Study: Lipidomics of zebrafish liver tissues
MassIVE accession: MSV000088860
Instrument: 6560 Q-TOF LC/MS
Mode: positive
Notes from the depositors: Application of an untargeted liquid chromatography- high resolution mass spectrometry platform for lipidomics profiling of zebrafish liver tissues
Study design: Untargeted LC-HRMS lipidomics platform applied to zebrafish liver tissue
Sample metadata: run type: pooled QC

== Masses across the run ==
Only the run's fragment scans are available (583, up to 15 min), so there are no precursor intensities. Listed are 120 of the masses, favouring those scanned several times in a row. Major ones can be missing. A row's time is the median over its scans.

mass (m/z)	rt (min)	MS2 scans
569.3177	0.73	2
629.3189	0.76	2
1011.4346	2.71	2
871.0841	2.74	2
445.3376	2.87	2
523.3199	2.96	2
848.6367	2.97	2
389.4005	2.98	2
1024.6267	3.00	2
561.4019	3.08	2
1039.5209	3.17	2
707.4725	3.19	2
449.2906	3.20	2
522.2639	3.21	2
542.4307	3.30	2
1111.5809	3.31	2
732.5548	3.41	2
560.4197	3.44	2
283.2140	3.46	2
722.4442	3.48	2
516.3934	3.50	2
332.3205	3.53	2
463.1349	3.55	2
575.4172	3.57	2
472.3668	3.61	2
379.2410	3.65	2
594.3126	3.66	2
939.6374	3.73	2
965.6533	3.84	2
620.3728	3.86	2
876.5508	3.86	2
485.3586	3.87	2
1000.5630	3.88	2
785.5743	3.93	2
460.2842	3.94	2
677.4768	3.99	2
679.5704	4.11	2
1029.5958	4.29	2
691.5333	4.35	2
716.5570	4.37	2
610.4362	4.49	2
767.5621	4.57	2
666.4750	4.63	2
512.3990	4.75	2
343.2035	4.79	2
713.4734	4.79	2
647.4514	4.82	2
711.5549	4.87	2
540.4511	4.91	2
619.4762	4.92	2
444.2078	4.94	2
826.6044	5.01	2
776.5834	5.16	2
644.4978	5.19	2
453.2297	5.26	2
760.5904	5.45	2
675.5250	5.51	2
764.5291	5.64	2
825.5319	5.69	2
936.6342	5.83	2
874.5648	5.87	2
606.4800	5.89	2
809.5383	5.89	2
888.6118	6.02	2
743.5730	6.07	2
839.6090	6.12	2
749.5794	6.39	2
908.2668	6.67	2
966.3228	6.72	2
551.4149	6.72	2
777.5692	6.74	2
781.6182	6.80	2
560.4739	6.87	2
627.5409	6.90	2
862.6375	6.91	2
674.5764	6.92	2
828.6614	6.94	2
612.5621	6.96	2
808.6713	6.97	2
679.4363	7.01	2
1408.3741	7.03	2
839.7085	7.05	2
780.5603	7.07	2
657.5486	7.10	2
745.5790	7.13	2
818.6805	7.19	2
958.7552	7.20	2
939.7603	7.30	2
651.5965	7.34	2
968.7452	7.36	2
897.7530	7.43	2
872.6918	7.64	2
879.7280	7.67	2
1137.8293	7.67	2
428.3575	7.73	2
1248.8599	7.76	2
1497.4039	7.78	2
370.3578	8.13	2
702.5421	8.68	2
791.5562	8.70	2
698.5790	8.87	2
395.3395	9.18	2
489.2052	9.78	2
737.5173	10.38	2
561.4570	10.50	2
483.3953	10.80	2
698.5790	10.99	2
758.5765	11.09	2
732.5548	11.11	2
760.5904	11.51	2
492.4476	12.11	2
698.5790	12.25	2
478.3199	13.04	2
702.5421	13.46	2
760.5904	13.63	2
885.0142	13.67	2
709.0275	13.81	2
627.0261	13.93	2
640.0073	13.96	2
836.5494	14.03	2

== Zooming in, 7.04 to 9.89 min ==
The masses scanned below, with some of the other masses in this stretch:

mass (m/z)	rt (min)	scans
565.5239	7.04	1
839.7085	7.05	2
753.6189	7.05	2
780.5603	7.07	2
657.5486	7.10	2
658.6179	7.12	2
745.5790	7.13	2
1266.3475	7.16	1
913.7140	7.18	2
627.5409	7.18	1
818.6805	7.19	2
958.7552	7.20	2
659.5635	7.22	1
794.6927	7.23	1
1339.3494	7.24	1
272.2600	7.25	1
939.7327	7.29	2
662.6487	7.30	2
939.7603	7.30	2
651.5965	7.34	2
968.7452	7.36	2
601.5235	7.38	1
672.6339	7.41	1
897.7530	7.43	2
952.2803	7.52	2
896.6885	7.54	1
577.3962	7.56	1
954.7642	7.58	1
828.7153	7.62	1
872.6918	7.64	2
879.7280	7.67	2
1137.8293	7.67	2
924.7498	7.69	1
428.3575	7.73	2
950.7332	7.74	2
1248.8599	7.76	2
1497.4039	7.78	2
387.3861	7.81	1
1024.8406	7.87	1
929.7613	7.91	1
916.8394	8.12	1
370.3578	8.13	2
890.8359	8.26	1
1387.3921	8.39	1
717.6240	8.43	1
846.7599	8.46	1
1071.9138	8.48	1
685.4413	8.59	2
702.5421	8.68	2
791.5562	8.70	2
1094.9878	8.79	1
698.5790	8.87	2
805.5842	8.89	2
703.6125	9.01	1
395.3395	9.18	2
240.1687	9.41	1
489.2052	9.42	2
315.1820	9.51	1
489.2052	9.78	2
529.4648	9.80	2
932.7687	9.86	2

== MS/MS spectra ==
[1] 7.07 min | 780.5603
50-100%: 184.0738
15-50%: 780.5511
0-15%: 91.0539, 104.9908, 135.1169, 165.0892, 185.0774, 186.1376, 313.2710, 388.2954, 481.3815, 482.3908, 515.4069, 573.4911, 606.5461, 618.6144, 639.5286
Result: Fragments are those of a phosphatidylcholine. Mass fits PC 36:5, C44H78NO8P, as [M+H]+. Sum composition; the individual chains are not resolved.
Annotated peaks: m/z 91.0539 C7H7+ | m/z 184.0738 C5H15NO4P+ | m/z 388.2954 C21H43NO3P+ | m/z 515.4069 C33H55O4+ | m/z 606.5461 C38H72NO4+ | m/z 780.5511 precursor

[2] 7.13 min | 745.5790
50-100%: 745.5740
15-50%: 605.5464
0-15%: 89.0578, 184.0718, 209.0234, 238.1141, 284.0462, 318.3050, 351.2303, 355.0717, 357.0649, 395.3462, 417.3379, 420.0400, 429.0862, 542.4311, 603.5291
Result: Best ion formula, uncertain: C47H78NaO5+. This ion alone may not settle the call.

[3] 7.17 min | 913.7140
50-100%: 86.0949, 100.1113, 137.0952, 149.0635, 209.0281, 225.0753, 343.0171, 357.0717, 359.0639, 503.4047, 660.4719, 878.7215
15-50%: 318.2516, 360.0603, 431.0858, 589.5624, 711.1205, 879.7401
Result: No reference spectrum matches. No confident formula. Low-mass fragments fit 100.1113 C6H14N+.

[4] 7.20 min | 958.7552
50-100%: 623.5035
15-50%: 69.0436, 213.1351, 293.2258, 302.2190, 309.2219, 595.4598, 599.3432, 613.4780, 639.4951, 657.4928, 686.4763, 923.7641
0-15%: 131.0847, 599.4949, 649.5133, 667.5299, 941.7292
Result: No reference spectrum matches. No confident formula. Low-mass fragments fit 131.0847 C10H11+, 69.0436 C3H5N2+.

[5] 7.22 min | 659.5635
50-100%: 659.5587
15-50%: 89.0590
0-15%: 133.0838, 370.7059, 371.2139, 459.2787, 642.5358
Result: Best ion formula, uncertain: C40H76NaO5+. This ion alone may not settle the call.

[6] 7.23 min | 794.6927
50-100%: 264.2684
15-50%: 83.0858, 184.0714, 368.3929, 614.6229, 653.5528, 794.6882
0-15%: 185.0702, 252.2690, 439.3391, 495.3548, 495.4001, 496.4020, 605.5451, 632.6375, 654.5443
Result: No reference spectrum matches. No confident formula. Losses from the precursor: C6H12O6 to 614.6229. Low-mass fragments fit 83.0858 C6H11+.

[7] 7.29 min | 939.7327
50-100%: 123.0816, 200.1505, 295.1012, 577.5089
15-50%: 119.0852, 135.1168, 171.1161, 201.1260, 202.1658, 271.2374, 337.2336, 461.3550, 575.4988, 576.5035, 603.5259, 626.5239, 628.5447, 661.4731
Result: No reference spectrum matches. No confident formula. Low-mass fragments fit 171.1161 C13H15+, 135.1168 C10H15+, 119.0852 C9H11+.

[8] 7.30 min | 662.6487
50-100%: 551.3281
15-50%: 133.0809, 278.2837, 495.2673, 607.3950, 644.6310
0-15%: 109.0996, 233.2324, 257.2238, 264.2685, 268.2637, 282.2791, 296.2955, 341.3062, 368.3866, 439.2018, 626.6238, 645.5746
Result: Ion formula C43H84NO3+; adduct and structure open. Some main peaks are unassigned, so the spectrum may be mixed.

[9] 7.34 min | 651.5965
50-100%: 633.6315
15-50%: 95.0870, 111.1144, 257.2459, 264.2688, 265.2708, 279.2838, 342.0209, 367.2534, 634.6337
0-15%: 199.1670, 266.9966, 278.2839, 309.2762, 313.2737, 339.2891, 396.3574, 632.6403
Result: Best ion formula, uncertain: C41H79O5+. Some main peaks are unassigned, so the spectrum may be mixed.

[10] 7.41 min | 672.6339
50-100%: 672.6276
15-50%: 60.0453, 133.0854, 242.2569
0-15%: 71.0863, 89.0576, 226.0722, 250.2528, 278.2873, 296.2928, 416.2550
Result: Tentatively the lipid Cer 42:1;O2 (C42H83NO3, [M+Na]+). This ion alone may not settle the call.
Annotated peaks: m/z 60.0453 C2H6NO+ | m/z 71.0863 C5H11+ | m/z 250.2528 C17H32N+ | m/z 296.2928 C19H38NO+ | m/z 672.6276 precursor

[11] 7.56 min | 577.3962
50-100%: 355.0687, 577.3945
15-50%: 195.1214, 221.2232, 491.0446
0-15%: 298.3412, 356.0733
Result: Best ion formula, uncertain: C28H58NaO10+. This ion alone may not settle the call.

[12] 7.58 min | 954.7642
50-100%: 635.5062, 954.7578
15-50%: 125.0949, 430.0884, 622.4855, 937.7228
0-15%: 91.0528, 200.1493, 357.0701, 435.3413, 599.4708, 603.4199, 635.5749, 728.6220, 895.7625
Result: Best ion formula, uncertain: C62H100NO6+.
Annotated peaks: m/z 125.0949 C8H13O+ | m/z 599.4708 C41H61NO2+• | m/z 622.4855 C40H64NO4+ | m/z 635.5749 C44H75O2+ | m/z 728.6220 C46H82NO5+ | m/z 937.7228 C62H97O6+ loss of NH3 | m/z 954.7578 precursor

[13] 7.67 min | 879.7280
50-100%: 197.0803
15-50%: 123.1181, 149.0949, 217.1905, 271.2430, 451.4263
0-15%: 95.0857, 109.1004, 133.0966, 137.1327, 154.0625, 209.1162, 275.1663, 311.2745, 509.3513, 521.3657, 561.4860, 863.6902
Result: Best ion formula, uncertain: C58H96NaO4+. This ion alone may not settle the call.
Annotated peaks: m/z 95.0857 C7H11+ | m/z 109.1004 C8H13+ | m/z 137.1327 C10H17+ | m/z 149.0949 C10H13O+ | m/z 154.0625 C8H10O3+• | m/z 197.0803 C10H13O4+ | m/z 209.1162 C12H17O3+ | m/z 271.2430 C20H31+ | m/z 311.2745 C23H35+ | m/z 863.6902 C57H92NaO4+ loss of CH4

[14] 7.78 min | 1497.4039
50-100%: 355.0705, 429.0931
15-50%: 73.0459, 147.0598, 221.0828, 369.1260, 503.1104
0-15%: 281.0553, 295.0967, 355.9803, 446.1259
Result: Likely siloxane background ion.

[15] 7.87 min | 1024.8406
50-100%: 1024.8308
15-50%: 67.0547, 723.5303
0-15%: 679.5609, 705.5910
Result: Best ion formula, uncertain: C67H110NO6+.
Annotated peaks: m/z 67.0547 C5H7+ | m/z 679.5609 C45H75O4+ | m/z 705.5910 C43H79NO6+• | m/z 723.5303 C49H71O4+ | m/z 1024.8308 precursor

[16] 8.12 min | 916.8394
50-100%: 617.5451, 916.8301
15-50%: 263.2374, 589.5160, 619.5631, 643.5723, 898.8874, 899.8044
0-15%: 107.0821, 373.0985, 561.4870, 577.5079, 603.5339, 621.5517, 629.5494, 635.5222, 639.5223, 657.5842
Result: Ion formula C58H110NO6+; adduct and structure open.
Annotated peaks: m/z 263.2374 C18H31O+ | m/z 561.4870 C36H65O4+ | m/z 577.5079 C36H67NO4+• | m/z 589.5160 C38H69O4+ | m/z 603.5339 C39H71O4+ | m/z 619.5631 C40H75O4+ | m/z 629.5494 C41H73O4+ | m/z 635.5222 C39H71O6+ | m/z 657.5842 C43H77O4+ | m/z 899.8044 C58H107O6+ loss of NH3 | m/z 916.8301 precursor

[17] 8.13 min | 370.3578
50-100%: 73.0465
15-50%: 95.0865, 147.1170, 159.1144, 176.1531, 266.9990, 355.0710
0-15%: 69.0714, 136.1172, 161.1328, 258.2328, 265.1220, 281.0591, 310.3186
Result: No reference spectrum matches. No confident formula. Low-mass fragments fit 161.1328 C12H17+, 147.1170 C11H15+, 95.0865 C7H11+.

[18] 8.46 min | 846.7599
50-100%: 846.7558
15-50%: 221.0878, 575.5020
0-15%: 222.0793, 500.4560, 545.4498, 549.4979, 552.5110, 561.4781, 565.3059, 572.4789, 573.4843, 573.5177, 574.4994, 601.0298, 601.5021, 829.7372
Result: Ion formula C53H100NO6+; adduct and structure open. Likely class: Glycerolipids.
Annotated peaks: m/z 500.4560 C34H60O2+• | m/z 561.4781 C35H63NO4+• | m/z 572.4789 C37H64O4+• | m/z 573.4843 C37H65O4+ | m/z 575.5020 C37H67O4+ | m/z 601.5021 C38H67NO4+• | m/z 846.7558 precursor

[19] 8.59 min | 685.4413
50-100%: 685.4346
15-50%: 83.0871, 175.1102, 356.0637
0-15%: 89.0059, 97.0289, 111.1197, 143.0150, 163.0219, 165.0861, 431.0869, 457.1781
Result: Best ion formula, uncertain: C42H63NaO4P+. This ion alone may not settle the call.

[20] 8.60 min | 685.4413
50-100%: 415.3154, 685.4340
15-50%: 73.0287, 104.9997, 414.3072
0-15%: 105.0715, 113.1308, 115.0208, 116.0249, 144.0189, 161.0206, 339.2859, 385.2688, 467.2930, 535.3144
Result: Best ion formula, uncertain: C42H63NaO4P+. This ion alone may not settle the call.

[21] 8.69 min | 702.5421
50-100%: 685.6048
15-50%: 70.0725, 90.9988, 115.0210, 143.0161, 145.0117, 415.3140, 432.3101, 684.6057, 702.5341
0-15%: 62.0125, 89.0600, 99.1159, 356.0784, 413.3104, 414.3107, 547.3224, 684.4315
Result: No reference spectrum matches. No confident formula. Low-mass fragments fit 99.1159 C7H15+, 89.0600 C4H9O2+.

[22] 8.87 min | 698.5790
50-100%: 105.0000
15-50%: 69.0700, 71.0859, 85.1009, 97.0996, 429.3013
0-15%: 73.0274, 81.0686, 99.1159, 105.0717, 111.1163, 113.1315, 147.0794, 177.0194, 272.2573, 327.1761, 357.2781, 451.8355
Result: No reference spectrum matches. No confident formula. Low-mass fragments fit 113.1315 C8H17+, 99.1159 C7H15+, 85.1009 C6H13+, 73.0274 C3H5O2+, 71.0859 C5H11+, 69.0700 C5H9+.

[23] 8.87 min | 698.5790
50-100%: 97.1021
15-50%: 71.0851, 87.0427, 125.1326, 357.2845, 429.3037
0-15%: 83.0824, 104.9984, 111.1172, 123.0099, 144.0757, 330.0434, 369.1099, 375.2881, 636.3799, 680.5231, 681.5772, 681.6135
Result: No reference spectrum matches. No confident formula. Low-mass fragments fit 144.0757 C5H10N3O2+, 125.1326 C9H17+, 111.1172 C8H15+, 97.1021 C7H13+, 71.0851 C5H11+.

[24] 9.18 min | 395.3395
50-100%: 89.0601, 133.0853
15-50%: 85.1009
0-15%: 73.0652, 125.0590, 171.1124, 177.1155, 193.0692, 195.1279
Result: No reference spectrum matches. No confident formula. Low-mass fragments fit 89.0601 C4H9O2+, 85.1009 C6H13+, 73.0652 C4H9O+.

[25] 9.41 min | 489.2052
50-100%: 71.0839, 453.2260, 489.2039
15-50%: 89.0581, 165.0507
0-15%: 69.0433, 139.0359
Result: Best ion formula, uncertain: C28H29N2O6+. This scan alone may not settle the call.

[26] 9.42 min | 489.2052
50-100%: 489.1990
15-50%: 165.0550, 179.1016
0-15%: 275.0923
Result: Best ion formula, uncertain: C28H29N2O6+.
Annotated peaks: m/z 165.0550 C9H9O3+ | m/z 179.1016 C6H15N2O4+ | m/z 275.0923 C15H15O5+ | m/z 489.1990 precursor

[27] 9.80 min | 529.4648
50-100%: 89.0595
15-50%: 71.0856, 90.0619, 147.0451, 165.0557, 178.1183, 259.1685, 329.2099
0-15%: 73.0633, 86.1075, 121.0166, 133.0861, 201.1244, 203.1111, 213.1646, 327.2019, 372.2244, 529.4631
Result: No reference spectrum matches. No confident formula. Low-mass fragments fit 133.0861 C6H13O3+, 89.0595 C4H9O2+, 71.0856 C5H11+.

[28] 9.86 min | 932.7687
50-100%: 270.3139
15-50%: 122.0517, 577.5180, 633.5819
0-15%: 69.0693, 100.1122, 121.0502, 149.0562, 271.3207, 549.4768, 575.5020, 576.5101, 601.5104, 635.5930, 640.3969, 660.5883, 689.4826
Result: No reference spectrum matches. No confident formula. Low-mass fragments fit 100.1122 C6H14N+, 69.0693 C5H9+.

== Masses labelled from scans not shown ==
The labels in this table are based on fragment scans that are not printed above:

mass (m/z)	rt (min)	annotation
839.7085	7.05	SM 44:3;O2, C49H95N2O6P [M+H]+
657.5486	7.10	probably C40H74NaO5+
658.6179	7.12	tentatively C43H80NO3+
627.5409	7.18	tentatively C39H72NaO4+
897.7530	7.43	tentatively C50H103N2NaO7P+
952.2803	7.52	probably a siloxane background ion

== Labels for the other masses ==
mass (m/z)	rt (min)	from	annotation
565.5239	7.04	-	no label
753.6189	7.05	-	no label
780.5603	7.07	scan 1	PC 36:5, C44H78NO8P [M+H]+
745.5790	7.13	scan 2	tentatively C47H78NaO5+
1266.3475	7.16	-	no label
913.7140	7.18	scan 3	no label
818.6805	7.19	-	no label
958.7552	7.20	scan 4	no label
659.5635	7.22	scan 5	tentatively C40H76NaO5+
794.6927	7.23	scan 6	no label
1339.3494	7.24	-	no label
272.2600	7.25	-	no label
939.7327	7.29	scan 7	no label
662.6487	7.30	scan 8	probably C43H84NO3+ (the spectrum may be mixed)
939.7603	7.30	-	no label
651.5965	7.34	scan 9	tentatively C41H79O5+ (the spectrum may be mixed)
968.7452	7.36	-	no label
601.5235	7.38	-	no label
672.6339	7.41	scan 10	tentatively Cer 42:1;O2, C42H83NO3 [M+Na]+
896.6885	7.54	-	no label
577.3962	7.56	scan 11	tentatively C28H58NaO10+
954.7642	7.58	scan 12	tentatively C62H100NO6+
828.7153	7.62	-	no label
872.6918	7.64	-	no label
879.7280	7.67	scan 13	tentatively C58H96NaO4+
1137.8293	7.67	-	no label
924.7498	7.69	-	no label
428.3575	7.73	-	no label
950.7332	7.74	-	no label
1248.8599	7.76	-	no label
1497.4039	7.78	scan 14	probably a siloxane background ion
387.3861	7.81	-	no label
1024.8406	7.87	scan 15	tentatively C67H110NO6+
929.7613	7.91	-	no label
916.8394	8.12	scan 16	C58H110NO6+
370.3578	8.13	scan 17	no label
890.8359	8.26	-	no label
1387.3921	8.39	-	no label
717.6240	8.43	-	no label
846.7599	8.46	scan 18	C53H100NO6+
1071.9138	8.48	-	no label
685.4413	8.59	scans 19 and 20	tentatively C42H63NaO4P+
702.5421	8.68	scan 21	no label
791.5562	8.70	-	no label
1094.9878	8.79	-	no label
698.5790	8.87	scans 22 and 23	no label
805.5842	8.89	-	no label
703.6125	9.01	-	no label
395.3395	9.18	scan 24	no label
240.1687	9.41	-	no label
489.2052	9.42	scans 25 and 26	tentatively C28H29N2O6+
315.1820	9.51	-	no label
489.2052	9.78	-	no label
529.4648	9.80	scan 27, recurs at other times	no label (perhaps background, or a peak's tail)
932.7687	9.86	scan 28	no label